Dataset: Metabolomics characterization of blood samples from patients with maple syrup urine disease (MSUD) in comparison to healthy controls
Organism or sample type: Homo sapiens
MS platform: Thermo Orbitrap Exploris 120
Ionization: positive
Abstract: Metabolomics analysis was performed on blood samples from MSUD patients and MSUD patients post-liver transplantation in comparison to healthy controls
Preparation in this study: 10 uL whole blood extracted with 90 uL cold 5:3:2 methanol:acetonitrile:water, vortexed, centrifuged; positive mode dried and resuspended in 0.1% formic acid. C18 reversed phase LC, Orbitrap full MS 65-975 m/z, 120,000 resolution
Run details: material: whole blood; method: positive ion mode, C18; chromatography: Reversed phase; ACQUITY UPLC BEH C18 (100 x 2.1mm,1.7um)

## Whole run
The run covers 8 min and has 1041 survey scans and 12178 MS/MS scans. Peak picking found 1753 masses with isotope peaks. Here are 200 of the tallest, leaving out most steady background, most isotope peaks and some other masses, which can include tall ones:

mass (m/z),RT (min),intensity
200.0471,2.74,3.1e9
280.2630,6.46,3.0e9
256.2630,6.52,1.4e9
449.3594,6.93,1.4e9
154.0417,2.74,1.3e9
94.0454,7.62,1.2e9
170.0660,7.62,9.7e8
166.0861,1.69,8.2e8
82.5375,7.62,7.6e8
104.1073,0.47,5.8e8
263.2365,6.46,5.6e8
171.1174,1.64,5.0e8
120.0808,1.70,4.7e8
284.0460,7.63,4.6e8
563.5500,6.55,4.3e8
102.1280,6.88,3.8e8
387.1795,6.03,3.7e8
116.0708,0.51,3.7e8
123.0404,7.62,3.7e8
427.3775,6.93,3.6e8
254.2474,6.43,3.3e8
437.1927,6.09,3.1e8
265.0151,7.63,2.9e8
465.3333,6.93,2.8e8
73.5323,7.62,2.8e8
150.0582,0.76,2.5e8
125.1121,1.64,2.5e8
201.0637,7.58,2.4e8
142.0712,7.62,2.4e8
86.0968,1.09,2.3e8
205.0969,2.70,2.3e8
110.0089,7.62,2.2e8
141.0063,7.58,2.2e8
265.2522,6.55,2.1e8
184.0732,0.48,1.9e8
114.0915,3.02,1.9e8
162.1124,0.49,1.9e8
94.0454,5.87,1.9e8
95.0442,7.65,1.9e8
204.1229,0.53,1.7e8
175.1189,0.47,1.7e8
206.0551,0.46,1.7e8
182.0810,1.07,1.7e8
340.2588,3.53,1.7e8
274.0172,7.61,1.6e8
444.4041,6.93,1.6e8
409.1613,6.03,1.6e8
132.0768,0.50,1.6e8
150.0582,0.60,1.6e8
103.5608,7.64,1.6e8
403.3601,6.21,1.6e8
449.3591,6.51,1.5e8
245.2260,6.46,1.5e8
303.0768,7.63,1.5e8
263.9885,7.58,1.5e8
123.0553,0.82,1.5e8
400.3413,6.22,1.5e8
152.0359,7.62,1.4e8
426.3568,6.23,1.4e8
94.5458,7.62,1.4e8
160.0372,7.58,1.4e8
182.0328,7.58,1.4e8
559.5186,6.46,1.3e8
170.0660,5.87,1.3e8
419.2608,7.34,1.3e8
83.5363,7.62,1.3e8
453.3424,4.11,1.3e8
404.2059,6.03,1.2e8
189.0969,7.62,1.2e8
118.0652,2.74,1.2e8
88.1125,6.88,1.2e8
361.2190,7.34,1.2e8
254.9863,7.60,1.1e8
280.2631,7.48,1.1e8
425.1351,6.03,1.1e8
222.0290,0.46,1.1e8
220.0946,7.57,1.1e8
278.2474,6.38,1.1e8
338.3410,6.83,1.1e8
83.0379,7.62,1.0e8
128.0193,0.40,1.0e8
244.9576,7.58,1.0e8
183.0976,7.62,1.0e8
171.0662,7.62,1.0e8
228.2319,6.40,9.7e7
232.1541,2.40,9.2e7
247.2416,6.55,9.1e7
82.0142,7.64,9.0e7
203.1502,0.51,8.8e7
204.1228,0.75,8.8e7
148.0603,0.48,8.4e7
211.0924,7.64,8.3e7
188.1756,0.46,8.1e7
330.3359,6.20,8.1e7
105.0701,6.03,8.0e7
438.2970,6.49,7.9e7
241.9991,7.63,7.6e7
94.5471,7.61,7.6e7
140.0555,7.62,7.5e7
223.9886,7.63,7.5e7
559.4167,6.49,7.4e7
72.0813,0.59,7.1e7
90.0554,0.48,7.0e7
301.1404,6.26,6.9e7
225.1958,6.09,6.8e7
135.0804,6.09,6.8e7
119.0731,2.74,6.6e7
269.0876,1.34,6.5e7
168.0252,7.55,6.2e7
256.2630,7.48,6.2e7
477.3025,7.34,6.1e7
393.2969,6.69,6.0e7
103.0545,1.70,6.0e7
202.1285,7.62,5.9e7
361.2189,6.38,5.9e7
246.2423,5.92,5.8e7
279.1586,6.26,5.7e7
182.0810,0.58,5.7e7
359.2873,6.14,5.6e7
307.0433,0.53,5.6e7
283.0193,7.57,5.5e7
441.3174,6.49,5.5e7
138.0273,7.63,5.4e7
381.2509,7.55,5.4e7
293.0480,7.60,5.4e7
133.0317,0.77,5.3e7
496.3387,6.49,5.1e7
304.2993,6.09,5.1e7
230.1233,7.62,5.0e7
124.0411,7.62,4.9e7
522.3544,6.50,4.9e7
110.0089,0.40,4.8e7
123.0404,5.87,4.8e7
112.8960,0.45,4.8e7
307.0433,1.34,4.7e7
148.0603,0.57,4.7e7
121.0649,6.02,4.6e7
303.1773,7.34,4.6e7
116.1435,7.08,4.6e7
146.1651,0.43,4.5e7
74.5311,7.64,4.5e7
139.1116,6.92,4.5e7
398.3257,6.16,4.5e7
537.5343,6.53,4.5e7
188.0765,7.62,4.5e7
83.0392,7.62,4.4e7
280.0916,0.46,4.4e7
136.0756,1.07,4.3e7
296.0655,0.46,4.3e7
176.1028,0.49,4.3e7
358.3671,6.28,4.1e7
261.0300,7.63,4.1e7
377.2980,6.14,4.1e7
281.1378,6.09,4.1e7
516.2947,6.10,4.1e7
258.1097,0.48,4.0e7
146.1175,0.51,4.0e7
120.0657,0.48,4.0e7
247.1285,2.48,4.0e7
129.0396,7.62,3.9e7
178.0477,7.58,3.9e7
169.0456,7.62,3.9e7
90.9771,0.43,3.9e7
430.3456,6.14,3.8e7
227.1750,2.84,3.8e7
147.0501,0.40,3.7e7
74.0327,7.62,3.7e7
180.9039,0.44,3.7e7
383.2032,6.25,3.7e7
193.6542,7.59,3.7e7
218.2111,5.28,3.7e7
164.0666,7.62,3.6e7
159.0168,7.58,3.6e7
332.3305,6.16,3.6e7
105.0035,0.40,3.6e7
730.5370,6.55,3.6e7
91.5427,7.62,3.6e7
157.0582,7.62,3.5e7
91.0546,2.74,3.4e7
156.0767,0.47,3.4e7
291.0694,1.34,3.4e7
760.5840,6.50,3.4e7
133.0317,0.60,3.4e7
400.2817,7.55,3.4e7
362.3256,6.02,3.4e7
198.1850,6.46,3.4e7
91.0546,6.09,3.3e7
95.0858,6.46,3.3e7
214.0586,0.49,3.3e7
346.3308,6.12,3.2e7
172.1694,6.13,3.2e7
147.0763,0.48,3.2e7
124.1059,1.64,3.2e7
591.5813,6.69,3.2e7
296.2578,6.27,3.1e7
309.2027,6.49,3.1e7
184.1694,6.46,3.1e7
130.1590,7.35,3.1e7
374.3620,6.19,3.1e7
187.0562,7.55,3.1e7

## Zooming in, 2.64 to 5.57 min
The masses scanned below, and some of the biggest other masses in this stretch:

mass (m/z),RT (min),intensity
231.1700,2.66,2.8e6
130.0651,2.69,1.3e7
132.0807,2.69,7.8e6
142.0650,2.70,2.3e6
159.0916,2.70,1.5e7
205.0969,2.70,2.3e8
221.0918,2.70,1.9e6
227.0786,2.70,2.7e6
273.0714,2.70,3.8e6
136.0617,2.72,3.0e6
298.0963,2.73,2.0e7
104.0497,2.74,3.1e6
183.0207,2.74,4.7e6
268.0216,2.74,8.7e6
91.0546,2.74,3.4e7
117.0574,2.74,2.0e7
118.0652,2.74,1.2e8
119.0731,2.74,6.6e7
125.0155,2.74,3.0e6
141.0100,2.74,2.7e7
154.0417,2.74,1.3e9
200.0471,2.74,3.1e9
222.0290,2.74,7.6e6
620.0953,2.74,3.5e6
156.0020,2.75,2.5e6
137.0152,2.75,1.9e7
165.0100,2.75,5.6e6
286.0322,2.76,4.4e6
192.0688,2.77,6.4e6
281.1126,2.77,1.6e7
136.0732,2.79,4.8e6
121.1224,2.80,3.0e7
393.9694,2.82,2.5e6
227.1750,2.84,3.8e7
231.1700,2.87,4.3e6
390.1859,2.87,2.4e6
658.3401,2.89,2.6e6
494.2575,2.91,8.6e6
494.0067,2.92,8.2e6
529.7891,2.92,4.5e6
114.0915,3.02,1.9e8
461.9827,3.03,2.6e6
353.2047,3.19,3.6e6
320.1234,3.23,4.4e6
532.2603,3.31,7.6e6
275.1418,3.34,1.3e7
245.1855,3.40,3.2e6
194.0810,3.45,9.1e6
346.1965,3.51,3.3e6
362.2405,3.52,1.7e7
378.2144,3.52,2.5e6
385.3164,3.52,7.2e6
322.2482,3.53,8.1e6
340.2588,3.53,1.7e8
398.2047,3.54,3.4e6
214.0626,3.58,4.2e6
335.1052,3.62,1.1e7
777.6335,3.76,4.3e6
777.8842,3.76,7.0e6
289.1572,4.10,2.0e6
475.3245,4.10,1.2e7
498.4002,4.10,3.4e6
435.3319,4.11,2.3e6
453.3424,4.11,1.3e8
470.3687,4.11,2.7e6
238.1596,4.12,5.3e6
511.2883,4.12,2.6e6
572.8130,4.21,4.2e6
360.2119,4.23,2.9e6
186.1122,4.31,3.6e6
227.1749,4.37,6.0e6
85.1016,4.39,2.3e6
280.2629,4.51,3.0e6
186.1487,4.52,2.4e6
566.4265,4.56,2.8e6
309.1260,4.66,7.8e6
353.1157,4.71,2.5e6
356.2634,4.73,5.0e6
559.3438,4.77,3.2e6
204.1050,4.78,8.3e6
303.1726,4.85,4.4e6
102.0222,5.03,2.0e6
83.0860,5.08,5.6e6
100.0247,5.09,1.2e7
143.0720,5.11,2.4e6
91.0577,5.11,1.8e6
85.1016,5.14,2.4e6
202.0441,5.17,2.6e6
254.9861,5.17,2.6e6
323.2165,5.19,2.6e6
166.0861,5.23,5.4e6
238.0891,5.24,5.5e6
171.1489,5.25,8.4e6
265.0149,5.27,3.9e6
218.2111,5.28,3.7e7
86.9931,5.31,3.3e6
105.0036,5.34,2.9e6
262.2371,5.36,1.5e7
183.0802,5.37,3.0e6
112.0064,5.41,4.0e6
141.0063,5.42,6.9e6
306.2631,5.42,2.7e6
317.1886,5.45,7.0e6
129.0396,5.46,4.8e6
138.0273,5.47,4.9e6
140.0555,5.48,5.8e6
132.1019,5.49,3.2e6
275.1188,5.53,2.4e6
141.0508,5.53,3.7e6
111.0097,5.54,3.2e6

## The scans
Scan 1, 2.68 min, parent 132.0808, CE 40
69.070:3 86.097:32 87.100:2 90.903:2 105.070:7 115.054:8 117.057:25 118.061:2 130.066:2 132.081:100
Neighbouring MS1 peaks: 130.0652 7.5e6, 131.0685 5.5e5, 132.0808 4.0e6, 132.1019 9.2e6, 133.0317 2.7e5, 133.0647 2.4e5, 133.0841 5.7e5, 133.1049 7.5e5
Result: Assigned product ions: 115.054 C9H7+, 105.070 C8H9+. Composition C9H10N+; not identified further. Estimated probability 1.00. Likely class: Indoles and derivatives. The spectrum may be mixed.

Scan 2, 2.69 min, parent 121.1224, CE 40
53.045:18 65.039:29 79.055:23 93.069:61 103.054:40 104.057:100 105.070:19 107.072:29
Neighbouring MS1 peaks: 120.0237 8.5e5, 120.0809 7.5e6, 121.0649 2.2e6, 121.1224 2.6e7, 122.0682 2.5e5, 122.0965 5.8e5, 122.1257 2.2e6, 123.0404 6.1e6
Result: No annotation.

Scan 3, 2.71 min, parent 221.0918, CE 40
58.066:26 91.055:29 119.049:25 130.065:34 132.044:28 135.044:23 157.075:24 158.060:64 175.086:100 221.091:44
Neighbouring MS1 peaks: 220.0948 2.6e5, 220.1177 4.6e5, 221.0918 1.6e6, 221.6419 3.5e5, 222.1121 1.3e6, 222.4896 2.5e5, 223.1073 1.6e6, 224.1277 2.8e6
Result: Neutral losses: CH2O2 to 175.086, CH2O2 + H2O to 157.075. Tentatively Oxindolylalanine, NC(CC1C(=O)Nc2ccccc21)C(=O)O (C11H12N2O3, [M+H]+). Estimated probability 0.58.
Structure candidates for C11H12N2O3 [M+H]+, most likely first: Oxindolylalanine, NC(CC1C(=O)Nc2ccccc21)C(=O)O 58% | O=C(O)C1CC2c3ccccc3NOC2N1 4% | something else 38%

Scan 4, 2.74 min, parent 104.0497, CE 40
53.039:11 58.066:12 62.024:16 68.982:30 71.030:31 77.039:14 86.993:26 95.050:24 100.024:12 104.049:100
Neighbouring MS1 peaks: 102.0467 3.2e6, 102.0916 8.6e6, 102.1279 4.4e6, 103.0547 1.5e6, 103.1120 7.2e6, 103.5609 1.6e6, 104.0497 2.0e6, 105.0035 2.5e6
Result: Neutral losses: HCN to 77.039. Ion formula probably C7H6N+. The call may need more than this one scan. Some main peaks are unassigned, so the spectrum may be mixed.

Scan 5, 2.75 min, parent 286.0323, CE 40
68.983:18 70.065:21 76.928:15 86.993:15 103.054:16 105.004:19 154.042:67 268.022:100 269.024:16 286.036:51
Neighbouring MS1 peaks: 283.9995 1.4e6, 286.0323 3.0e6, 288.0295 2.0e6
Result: Neutral losses: H2O to 268.022. Ranked ion formulas (unconfirmed): C7H13NO9P+, score 0.75. Top candidate: [M+H]+ of C7H12NO9P. Under C7H13NO9P+: assigned ions: 268.022 C7H11NO8P+, 70.065 C4H8N+.

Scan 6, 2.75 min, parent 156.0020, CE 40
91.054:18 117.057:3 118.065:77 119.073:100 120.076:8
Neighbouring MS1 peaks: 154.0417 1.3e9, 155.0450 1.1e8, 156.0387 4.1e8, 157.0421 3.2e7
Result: Not annotated. The spectrum may be mixed.

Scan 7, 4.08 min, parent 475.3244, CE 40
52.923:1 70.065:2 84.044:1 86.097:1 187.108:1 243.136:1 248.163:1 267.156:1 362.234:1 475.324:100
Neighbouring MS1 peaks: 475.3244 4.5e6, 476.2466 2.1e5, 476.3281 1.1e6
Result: Likely O=C1CCCCCNC(=O)CCCCCNC(=O)CCCCCNC(=O)CCCCCN1 (C24H44N4O4, [M+Na]+). Another ion of the same compound would help confirm this. Estimated probability 0.73.

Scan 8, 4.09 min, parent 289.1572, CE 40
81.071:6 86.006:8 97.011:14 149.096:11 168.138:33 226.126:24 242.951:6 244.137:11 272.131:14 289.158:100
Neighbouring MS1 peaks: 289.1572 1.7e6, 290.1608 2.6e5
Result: Peaks explained: 226.126 C12H20NOS+, 168.138 C10H18NO+. Ion C13H25N2O3S+; neutral C13H24N2O3S, RDBE 3; structure open.

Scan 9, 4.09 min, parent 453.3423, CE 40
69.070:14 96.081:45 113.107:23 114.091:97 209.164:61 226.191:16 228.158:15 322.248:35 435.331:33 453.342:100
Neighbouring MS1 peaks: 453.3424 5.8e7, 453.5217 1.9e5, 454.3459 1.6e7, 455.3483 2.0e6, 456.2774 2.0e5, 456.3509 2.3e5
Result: Appears at about the same time as scan 7, and the two masses fit one molecule, C24H44N4O4, as [M+Na]+ there and [M+H]+ here. So this ion is probably C24H45N4O4+.

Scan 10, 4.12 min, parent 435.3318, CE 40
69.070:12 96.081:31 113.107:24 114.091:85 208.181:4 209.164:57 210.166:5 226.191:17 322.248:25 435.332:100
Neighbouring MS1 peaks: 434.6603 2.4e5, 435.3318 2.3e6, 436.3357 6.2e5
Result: Composition C24H43N4O3+; not identified further. Another ion of the same compound would help confirm this. Estimated probability 0.91.

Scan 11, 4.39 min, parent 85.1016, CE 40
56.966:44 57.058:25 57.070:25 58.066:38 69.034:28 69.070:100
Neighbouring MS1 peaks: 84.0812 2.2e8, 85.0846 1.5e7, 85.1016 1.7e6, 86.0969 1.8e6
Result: Fragments with one fitting formula: 69.070 C5H9+, 57.070 C4H9+. The spectrum may be mixed.

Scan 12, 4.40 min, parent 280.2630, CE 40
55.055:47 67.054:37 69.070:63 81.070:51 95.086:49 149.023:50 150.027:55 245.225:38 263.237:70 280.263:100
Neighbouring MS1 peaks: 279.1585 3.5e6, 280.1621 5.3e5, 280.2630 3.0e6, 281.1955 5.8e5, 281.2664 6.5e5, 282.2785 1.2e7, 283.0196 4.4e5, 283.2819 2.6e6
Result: Peaks explained: 263.237 C18H31O+, 95.086 C7H11+, 81.070 C6H9+, 69.070 C5H9+. Composition C18H34NO+; not identified further. Estimated probability 0.98.

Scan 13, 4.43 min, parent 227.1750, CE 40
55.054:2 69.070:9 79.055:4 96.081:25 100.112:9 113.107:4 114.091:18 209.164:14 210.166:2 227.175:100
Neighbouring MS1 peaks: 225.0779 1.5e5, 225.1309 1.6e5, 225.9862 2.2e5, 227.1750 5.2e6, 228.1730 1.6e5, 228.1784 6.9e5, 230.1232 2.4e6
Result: Assigned product ions: 114.091 C6H12NO+, 96.081 C6H10N+. Composition C12H23N2O2+; not identified further. Estimated probability 0.99.

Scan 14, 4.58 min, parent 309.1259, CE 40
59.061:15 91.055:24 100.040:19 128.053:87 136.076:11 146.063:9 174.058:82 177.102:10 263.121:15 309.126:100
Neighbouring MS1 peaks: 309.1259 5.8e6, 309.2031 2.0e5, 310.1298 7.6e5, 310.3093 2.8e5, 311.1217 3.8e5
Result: Fragment formulas: 174.058 C7H12NO2S+, 128.053 C6H10NS+. Composition C15H21N2O3S+; not identified further. Estimated probability 1.00. Likely class: Carboxylic acids and derivatives.

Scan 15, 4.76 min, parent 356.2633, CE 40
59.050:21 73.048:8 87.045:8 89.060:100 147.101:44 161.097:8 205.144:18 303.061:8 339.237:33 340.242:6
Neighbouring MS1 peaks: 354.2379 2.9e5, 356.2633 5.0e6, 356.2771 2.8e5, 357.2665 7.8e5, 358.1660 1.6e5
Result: Assigned product ions: 339.237 C16H35O7+, 147.101 C7H15O3+, 89.060 C4H9O2+. Likely formula C16H34O7 ([M+NH4]+, ion C16H38NO7+). Estimated probability 0.93. Likely class: Organooxygen compounds.
Structure candidates for C16H34O7 [M+NH4]+, most likely first: CC(O)COC(C)COC(C)COC(C)COCCOCCO 11% | CC(CO)OCC(C)OCC(C)OCC(C)OCCOCCO (in silico) 4% | something else 85%

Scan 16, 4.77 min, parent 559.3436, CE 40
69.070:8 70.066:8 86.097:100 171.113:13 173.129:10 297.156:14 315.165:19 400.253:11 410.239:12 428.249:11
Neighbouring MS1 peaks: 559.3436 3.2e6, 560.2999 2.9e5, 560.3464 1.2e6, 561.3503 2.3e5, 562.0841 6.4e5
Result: Assigned product ions: 315.165 C13H23N4O5+, 297.156 C13H21N4O4+, 86.097 C5H12N+. Likely formula C25H46N6O8 ([M+H]+, ion C25H47N6O8+). Estimated probability 0.98. Likely class: Carboxylic acids and derivatives.

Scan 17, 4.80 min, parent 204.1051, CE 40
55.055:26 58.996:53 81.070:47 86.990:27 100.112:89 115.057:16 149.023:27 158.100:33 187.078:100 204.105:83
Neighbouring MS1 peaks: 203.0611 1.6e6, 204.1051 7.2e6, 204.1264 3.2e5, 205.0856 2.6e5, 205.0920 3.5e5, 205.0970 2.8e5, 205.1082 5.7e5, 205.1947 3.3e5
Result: Assigned product ions: 187.078 C9H15O2S+, 100.112 C6H14N+, 81.070 C6H9+, 58.996 C2H3S+. Likely formula C9H17NO2S ([M+H]+, ion C9H18NO2S+). Estimated probability 0.99. Likely class: Carboxylic acids and derivatives.
Structure candidates for C9H17NO2S [M+H]+, most likely first: 2-pentyl-1,3-thiazolidine-4-carboxylic acid, CCCCCC1NC(C(=O)O)CS1 27% | 2-pentan-2-yl-1,3-thiazolidine-4-carboxylic acid, CCCC(C)C1NC(C(=O)O)CS1 12% | CC(C)CCC1NC(C(=O)O)CS1 (in silico) 4% | CCC(C)CC1NC(C(=O)O)CS1 (in silico) 3% | something else 54%

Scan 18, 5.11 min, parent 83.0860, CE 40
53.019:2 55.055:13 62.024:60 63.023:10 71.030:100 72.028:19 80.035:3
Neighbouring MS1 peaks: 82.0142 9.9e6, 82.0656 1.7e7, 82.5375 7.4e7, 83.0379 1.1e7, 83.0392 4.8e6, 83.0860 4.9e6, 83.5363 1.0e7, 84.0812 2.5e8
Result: Fragments with one fitting formula: 55.055 C4H7+. The spectrum may be mixed.

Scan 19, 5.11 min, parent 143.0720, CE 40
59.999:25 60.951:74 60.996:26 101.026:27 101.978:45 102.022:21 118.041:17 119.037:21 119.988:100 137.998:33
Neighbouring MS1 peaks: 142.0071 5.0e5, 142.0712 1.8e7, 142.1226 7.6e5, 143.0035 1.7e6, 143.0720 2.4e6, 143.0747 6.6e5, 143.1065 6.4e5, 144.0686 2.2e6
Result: Unassigned. The spectrum may be mixed.

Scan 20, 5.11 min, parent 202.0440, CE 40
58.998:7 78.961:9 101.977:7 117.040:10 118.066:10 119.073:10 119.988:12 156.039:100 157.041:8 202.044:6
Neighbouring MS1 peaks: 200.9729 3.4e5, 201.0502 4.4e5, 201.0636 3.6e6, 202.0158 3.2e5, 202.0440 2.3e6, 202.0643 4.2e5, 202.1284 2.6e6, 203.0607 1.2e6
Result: Neutral losses: CH2O2 to 156.039. Composition C9H11ClNO2+; not identified further. What was isolated is the M+2 isotope of that ion. The spectrum may be mixed.

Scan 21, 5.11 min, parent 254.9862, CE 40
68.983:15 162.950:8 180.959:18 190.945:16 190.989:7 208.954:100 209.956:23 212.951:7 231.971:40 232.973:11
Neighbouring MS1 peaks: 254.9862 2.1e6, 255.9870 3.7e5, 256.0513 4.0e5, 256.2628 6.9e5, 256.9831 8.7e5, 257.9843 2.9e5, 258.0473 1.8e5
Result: Reads as inorganic or metal-containing ion. Estimated probability 0.80.

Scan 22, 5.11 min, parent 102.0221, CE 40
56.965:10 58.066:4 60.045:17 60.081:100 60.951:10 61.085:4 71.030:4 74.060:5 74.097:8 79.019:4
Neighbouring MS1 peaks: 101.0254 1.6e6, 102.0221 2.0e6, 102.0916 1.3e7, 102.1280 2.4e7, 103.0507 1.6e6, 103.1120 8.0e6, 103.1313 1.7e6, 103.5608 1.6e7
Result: Unknown. The spectrum may be mixed.

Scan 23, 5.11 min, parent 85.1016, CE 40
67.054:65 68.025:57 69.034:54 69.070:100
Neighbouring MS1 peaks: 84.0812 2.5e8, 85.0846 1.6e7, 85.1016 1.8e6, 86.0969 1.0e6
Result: Ion formula probably C6H13+. The spectrum may be mixed.

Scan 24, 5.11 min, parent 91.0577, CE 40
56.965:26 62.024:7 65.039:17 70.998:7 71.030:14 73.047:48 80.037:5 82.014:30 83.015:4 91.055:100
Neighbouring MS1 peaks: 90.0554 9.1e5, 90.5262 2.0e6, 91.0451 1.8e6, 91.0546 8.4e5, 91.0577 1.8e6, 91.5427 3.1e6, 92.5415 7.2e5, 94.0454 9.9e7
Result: Neutral losses: H2O to 73.047. The spectrum may be mixed.

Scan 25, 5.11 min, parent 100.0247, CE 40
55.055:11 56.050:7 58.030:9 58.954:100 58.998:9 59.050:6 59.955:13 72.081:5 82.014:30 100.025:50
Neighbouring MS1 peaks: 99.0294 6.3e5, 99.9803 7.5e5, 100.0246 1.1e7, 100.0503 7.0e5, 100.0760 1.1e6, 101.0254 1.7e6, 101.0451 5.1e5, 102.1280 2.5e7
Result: Neutral losses: H2O to 82.014.

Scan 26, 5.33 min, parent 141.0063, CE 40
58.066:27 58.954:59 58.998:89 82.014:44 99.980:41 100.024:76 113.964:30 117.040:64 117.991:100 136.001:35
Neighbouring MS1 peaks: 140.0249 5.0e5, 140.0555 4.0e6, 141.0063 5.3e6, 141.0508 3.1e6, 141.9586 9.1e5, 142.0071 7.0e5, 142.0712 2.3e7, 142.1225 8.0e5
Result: Reads as magnesium adduct ion (MgC4H6N2Cl+). Estimated probability 0.73.

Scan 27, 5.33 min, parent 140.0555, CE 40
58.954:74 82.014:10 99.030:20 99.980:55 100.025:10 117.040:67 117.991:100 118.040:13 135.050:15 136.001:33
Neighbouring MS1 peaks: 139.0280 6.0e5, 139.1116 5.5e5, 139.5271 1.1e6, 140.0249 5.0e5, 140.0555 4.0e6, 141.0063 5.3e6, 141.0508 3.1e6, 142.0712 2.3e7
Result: Reads as magnesium adduct ion (MgC5H10NO2+). Estimated probability 0.67.

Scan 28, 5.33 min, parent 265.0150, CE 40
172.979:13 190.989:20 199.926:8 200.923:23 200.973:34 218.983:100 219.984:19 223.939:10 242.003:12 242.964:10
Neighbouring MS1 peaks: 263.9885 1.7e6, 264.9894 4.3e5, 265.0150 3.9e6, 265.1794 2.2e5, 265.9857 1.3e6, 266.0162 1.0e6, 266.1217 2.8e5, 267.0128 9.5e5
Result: Reads as inorganic or metal-containing ion. Estimated probability 0.80.

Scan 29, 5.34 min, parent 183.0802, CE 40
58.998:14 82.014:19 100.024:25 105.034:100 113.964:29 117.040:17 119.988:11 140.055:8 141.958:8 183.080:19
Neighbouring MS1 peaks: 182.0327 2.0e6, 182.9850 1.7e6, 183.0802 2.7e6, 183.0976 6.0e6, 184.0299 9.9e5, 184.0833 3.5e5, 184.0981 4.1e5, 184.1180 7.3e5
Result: Neutral losses: C6H6 to 105.034. Likely Benzophenone, O=C(c1ccccc1)c1ccccc1 (C13H10O, [M+H]+). The spectrum may be mixed.

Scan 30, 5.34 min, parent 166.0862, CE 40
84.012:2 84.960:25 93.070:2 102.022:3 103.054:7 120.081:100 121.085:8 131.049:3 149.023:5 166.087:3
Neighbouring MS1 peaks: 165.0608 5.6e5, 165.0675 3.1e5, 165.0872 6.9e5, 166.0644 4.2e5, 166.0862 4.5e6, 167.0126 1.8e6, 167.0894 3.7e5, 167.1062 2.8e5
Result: Neutral losses: CH2O2 to 120.081. Assigned ions: 120.081 C8H10N+, 103.054 C8H7+. Likely Phenylalanine, NC(Cc1ccccc1)C(=O)O (C9H11NO2, [M+H]+). Estimated probability 0.83.
Structure candidates for C9H11NO2 [M+H]+, most likely first: Phenylalanine, NC(Cc1ccccc1)C(=O)O 83% | something else 17%

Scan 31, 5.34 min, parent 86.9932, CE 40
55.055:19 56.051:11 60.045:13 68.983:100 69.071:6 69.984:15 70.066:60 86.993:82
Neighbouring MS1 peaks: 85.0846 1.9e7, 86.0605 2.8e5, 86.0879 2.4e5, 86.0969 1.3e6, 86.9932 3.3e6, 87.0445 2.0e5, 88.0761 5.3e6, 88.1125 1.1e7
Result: Neutral losses: H2O to 68.983.

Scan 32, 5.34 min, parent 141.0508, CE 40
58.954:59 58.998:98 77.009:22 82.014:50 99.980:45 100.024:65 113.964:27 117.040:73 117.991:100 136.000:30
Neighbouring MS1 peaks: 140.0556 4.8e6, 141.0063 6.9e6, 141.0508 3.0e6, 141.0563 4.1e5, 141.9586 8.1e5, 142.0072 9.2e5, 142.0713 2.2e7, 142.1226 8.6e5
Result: Reads as magnesium adduct ion (MgC4H9N2O2+). Estimated probability 0.75. The spectrum may be mixed.

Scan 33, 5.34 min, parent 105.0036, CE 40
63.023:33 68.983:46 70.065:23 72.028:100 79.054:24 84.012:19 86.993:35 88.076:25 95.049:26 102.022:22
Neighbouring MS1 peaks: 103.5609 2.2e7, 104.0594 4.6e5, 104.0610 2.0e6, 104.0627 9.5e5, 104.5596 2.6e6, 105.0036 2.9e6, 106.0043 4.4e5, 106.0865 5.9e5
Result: Neutral losses: H2O to 86.993, 2 H2O to 68.983. The spectrum may be mixed.

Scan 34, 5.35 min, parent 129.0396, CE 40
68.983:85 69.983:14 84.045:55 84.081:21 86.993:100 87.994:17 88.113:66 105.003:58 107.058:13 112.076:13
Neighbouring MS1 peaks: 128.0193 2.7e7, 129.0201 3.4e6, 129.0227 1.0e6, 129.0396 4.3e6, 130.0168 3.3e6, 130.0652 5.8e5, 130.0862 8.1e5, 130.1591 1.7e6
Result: Reads as magnesium adduct ion (MgC4H9O3+). Estimated probability 0.91. The spectrum may be mixed.

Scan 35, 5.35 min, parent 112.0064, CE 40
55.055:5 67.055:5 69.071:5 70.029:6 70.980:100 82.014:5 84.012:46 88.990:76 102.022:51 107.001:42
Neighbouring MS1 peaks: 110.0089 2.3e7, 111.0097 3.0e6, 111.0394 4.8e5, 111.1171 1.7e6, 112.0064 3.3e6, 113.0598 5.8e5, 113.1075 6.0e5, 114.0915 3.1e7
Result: Reads as calcium adduct ion (CaC3H6NO+). Estimated probability 0.65.

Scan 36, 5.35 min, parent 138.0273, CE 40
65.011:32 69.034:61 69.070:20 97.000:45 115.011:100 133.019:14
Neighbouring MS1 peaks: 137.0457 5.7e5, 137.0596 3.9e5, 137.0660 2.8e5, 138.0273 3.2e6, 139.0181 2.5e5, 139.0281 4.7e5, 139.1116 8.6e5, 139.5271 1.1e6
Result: Reads as magnesium adduct ion (MgC4H6N2O2+). A better scan would help confirm this. Estimated probability 0.80.

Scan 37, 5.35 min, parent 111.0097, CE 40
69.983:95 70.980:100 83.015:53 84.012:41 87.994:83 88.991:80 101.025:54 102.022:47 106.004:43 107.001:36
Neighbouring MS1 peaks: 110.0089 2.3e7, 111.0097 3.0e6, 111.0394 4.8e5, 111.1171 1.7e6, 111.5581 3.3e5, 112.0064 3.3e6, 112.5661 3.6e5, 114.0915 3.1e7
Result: Neutral losses: CO to 83.015. The spectrum may be mixed.

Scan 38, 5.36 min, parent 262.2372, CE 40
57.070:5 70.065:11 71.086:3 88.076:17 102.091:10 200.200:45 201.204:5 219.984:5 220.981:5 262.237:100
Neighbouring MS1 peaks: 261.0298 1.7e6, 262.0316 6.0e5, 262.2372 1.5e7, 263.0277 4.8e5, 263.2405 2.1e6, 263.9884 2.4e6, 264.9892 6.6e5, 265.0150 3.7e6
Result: Fragments: 200.200 C12H26NO+, 88.076 C4H10NO+. Composition C14H32NO3+; not identified further. Estimated probability 1.00.

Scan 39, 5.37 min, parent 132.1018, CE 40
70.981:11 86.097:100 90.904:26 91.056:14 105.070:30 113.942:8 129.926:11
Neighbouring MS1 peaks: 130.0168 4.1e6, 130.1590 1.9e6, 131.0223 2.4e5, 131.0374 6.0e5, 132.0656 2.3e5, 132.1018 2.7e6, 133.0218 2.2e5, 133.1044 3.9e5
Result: Likely formula C6H13NO2 ([M+H]+, ion C6H14NO2+). Estimated probability 0.95. Likely class: Carboxylic acids and derivatives.
Structure candidates for C6H13NO2 [M+H]+, most likely first: Leucine, CC(C)CC(N)C(=O)O 15% | Isoleucine, CCC(C)C(N)C(=O)O 4% | Norleucine, CCCCC(N)C(=O)O 4% | something else 77%

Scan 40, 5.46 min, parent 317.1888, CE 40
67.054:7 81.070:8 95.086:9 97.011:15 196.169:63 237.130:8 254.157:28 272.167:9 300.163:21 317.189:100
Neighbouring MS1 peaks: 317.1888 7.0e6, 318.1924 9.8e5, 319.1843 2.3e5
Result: Fragments: 300.163 C15H26NO3S+, 254.157 C14H24NOS+, 196.169 C12H22NO+, 97.011 C5H5S+. Ion formula probably C15H29N2O3S+. Estimated probability 0.88.

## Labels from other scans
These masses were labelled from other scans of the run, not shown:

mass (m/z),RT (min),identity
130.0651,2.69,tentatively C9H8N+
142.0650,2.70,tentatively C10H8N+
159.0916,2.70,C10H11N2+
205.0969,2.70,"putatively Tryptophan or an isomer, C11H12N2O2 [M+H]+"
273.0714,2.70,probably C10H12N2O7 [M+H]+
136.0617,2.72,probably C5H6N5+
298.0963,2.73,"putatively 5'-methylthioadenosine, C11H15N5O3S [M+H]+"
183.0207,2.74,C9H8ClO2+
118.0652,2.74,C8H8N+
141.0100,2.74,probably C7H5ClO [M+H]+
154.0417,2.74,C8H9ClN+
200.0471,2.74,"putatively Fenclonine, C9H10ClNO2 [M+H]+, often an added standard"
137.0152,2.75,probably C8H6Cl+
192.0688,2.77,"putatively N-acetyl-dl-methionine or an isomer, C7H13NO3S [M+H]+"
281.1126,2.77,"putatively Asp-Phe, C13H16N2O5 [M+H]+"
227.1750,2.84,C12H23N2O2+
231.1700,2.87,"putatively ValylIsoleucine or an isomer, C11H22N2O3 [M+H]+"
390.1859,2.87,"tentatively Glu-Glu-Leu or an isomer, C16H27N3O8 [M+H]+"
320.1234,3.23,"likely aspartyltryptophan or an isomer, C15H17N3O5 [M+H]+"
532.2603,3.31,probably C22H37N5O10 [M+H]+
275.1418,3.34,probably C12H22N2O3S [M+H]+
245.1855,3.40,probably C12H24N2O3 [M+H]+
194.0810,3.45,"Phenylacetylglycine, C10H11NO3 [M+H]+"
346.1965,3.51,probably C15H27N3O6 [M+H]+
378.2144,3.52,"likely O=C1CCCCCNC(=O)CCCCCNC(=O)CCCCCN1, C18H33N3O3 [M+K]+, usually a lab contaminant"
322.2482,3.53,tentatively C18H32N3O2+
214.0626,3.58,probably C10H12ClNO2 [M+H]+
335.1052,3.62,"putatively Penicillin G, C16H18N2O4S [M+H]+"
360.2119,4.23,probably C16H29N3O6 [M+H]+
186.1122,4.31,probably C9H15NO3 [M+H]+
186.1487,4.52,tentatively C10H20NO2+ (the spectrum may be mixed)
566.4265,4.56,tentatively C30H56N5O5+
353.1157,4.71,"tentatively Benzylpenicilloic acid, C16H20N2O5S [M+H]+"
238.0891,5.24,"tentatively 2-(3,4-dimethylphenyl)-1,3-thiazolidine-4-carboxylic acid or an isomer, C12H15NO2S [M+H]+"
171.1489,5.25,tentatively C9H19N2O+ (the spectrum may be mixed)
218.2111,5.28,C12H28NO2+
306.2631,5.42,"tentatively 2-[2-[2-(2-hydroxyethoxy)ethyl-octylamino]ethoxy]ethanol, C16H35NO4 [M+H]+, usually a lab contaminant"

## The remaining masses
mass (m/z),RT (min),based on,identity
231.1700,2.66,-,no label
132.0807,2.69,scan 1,C9H10N+ (the spectrum may be mixed)
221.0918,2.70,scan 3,"tentatively Oxindolylalanine, C11H12N2O3 [M+H]+"
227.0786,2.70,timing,probably [M+Na]+ of the molecule that gives 205.0969 (putatively Tryptophan or an isomer)
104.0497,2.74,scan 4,tentatively C7H6N+ (the spectrum may be mixed)
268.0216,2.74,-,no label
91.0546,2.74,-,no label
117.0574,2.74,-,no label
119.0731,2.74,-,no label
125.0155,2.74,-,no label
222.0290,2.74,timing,"probably [M+Na]+ of the molecule that gives 200.0471 (putatively Fenclonine), often an added standard"
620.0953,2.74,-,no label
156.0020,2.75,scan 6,no label
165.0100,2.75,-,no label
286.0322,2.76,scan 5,no label
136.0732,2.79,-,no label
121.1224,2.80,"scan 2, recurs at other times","no label (perhaps background, or a peak's tail)"
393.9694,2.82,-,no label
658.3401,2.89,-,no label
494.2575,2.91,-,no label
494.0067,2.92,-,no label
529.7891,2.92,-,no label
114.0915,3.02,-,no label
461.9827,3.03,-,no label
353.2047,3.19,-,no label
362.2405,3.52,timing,"probably [M+Na]+ of the molecule that gives 378.2144 (likely O=C1CCCCCNC(=O)CCCCCNC(=O)CCCCCN1), usually a lab contaminant"
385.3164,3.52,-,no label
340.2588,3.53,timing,"probably [M+H]+ of the molecule that gives 378.2144 (likely O=C1CCCCCNC(=O)CCCCCNC(=O)CCCCCN1), usually a lab contaminant"
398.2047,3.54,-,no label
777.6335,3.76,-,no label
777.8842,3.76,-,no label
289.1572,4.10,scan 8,C13H25N2O3S+
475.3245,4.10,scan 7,"likely O=C1CCCCCNC(=O)CCCCCNC(=O)CCCCCNC(=O)CCCCCN1, C24H44N4O4 [M+Na]+, usually a lab contaminant"
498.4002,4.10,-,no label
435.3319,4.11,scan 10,probably C24H43N4O3+
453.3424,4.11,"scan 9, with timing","probably [M+H]+ of the molecule that gives 475.3245 (likely O=C1CCCCCNC(=O)CCCCCNC(=O)CCCCCNC(=O)CCCCCN1), usually a lab contaminant"
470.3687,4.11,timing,"probably [M+NH4]+ of the molecule that gives 475.3245 (likely O=C1CCCCCNC(=O)CCCCCNC(=O)CCCCCNC(=O)CCCCCN1), usually a lab contaminant"
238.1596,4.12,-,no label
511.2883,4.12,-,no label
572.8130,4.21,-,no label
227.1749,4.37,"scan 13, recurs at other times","C12H23N2O2+ (perhaps background, or a peak's tail)"
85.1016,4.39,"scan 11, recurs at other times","no label (perhaps background, or a peak's tail)"
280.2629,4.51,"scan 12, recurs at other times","C18H34NO+ (perhaps background, or a peak's tail)"
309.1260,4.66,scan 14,C15H21N2O3S+
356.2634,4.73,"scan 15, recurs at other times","probably C16H34O7 [M+NH4]+ (perhaps background, or a peak's tail)"
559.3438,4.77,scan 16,probably C25H46N6O8 [M+H]+
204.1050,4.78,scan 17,probably C9H17NO2S [M+H]+
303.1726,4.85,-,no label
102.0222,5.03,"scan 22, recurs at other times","no label (perhaps background, or a peak's tail)"
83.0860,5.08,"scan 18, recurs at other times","no label (perhaps background, or a peak's tail)"
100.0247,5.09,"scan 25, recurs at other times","no label (perhaps background, or a peak's tail)"
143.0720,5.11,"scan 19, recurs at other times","no label (perhaps background, or a peak's tail)"
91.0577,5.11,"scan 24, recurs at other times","no label (perhaps background, or a peak's tail)"
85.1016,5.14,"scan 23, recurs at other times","tentatively C6H13+ (the spectrum may be mixed) (perhaps background, or a peak's tail)"
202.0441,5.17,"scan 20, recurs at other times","perhaps an isotope peak of C9H11ClNO2+ (perhaps background, or a peak's tail)"
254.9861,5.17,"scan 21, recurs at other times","probably an inorganic or metal-containing ion (perhaps background, or a peak's tail)"
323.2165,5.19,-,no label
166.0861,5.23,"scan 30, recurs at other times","likely Phenylalanine, C9H11NO2 [M+H]+ (perhaps background, or a peak's tail)"
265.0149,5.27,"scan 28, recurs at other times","probably an inorganic or metal-containing ion (perhaps background, or a peak's tail)"
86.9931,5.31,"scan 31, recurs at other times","no label (perhaps background, or a peak's tail)"
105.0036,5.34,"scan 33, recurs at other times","no label (perhaps background, or a peak's tail)"
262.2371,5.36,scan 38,C14H32NO3+
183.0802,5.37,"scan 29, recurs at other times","likely Benzophenone, C13H10O [M+H]+ (the spectrum may be mixed), usually a lab contaminant (perhaps background, or a peak's tail)"
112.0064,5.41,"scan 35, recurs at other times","probably a calcium adduct ion (perhaps background, or a peak's tail)"
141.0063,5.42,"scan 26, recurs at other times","probably a magnesium adduct ion (perhaps background, or a peak's tail)"
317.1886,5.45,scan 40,tentatively C15H29N2O3S+
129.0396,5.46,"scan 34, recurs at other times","probably a magnesium adduct ion (perhaps background, or a peak's tail)"
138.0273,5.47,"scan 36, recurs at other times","probably a magnesium adduct ion (perhaps background, or a peak's tail)"
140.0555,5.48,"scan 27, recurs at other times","probably a magnesium adduct ion (perhaps background, or a peak's tail)"
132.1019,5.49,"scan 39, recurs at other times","probably C6H13NO2 [M+H]+ (perhaps background, or a peak's tail)"
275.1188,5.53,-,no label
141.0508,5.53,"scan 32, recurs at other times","probably a magnesium adduct ion (perhaps background, or a peak's tail)"
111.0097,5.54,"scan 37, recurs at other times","no label (perhaps background, or a peak's tail)"

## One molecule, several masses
- At 2.70 min, 2 masses probably come from one molecule, putatively Tryptophan or an isomer (C11H12N2O2): 205.0969 [M+H]+ and 227.0786 [M+Na]+.
- At 2.74 min, 2 masses probably come from one molecule, putatively Fenclonine (C9H10ClNO2), often an added standard: 200.0471 [M+H]+ and 222.0290 [M+Na]+.
- At 3.52 min, 3 masses probably come from one molecule, likely O=C1CCCCCNC(=O)CCCCCNC(=O)CCCCCN1 (C18H33N3O3), usually a lab contaminant: 378.2144 [M+K]+, 340.2588 [M+H]+ and 362.2405 [M+Na]+.
- At 4.10 min, 3 masses probably come from one molecule, likely O=C1CCCCCNC(=O)CCCCCNC(=O)CCCCCNC(=O)CCCCCN1 (C24H44N4O4), usually a lab contaminant: 475.3245 [M+Na]+, 453.3424 [M+H]+ and 470.3687 [M+NH4]+.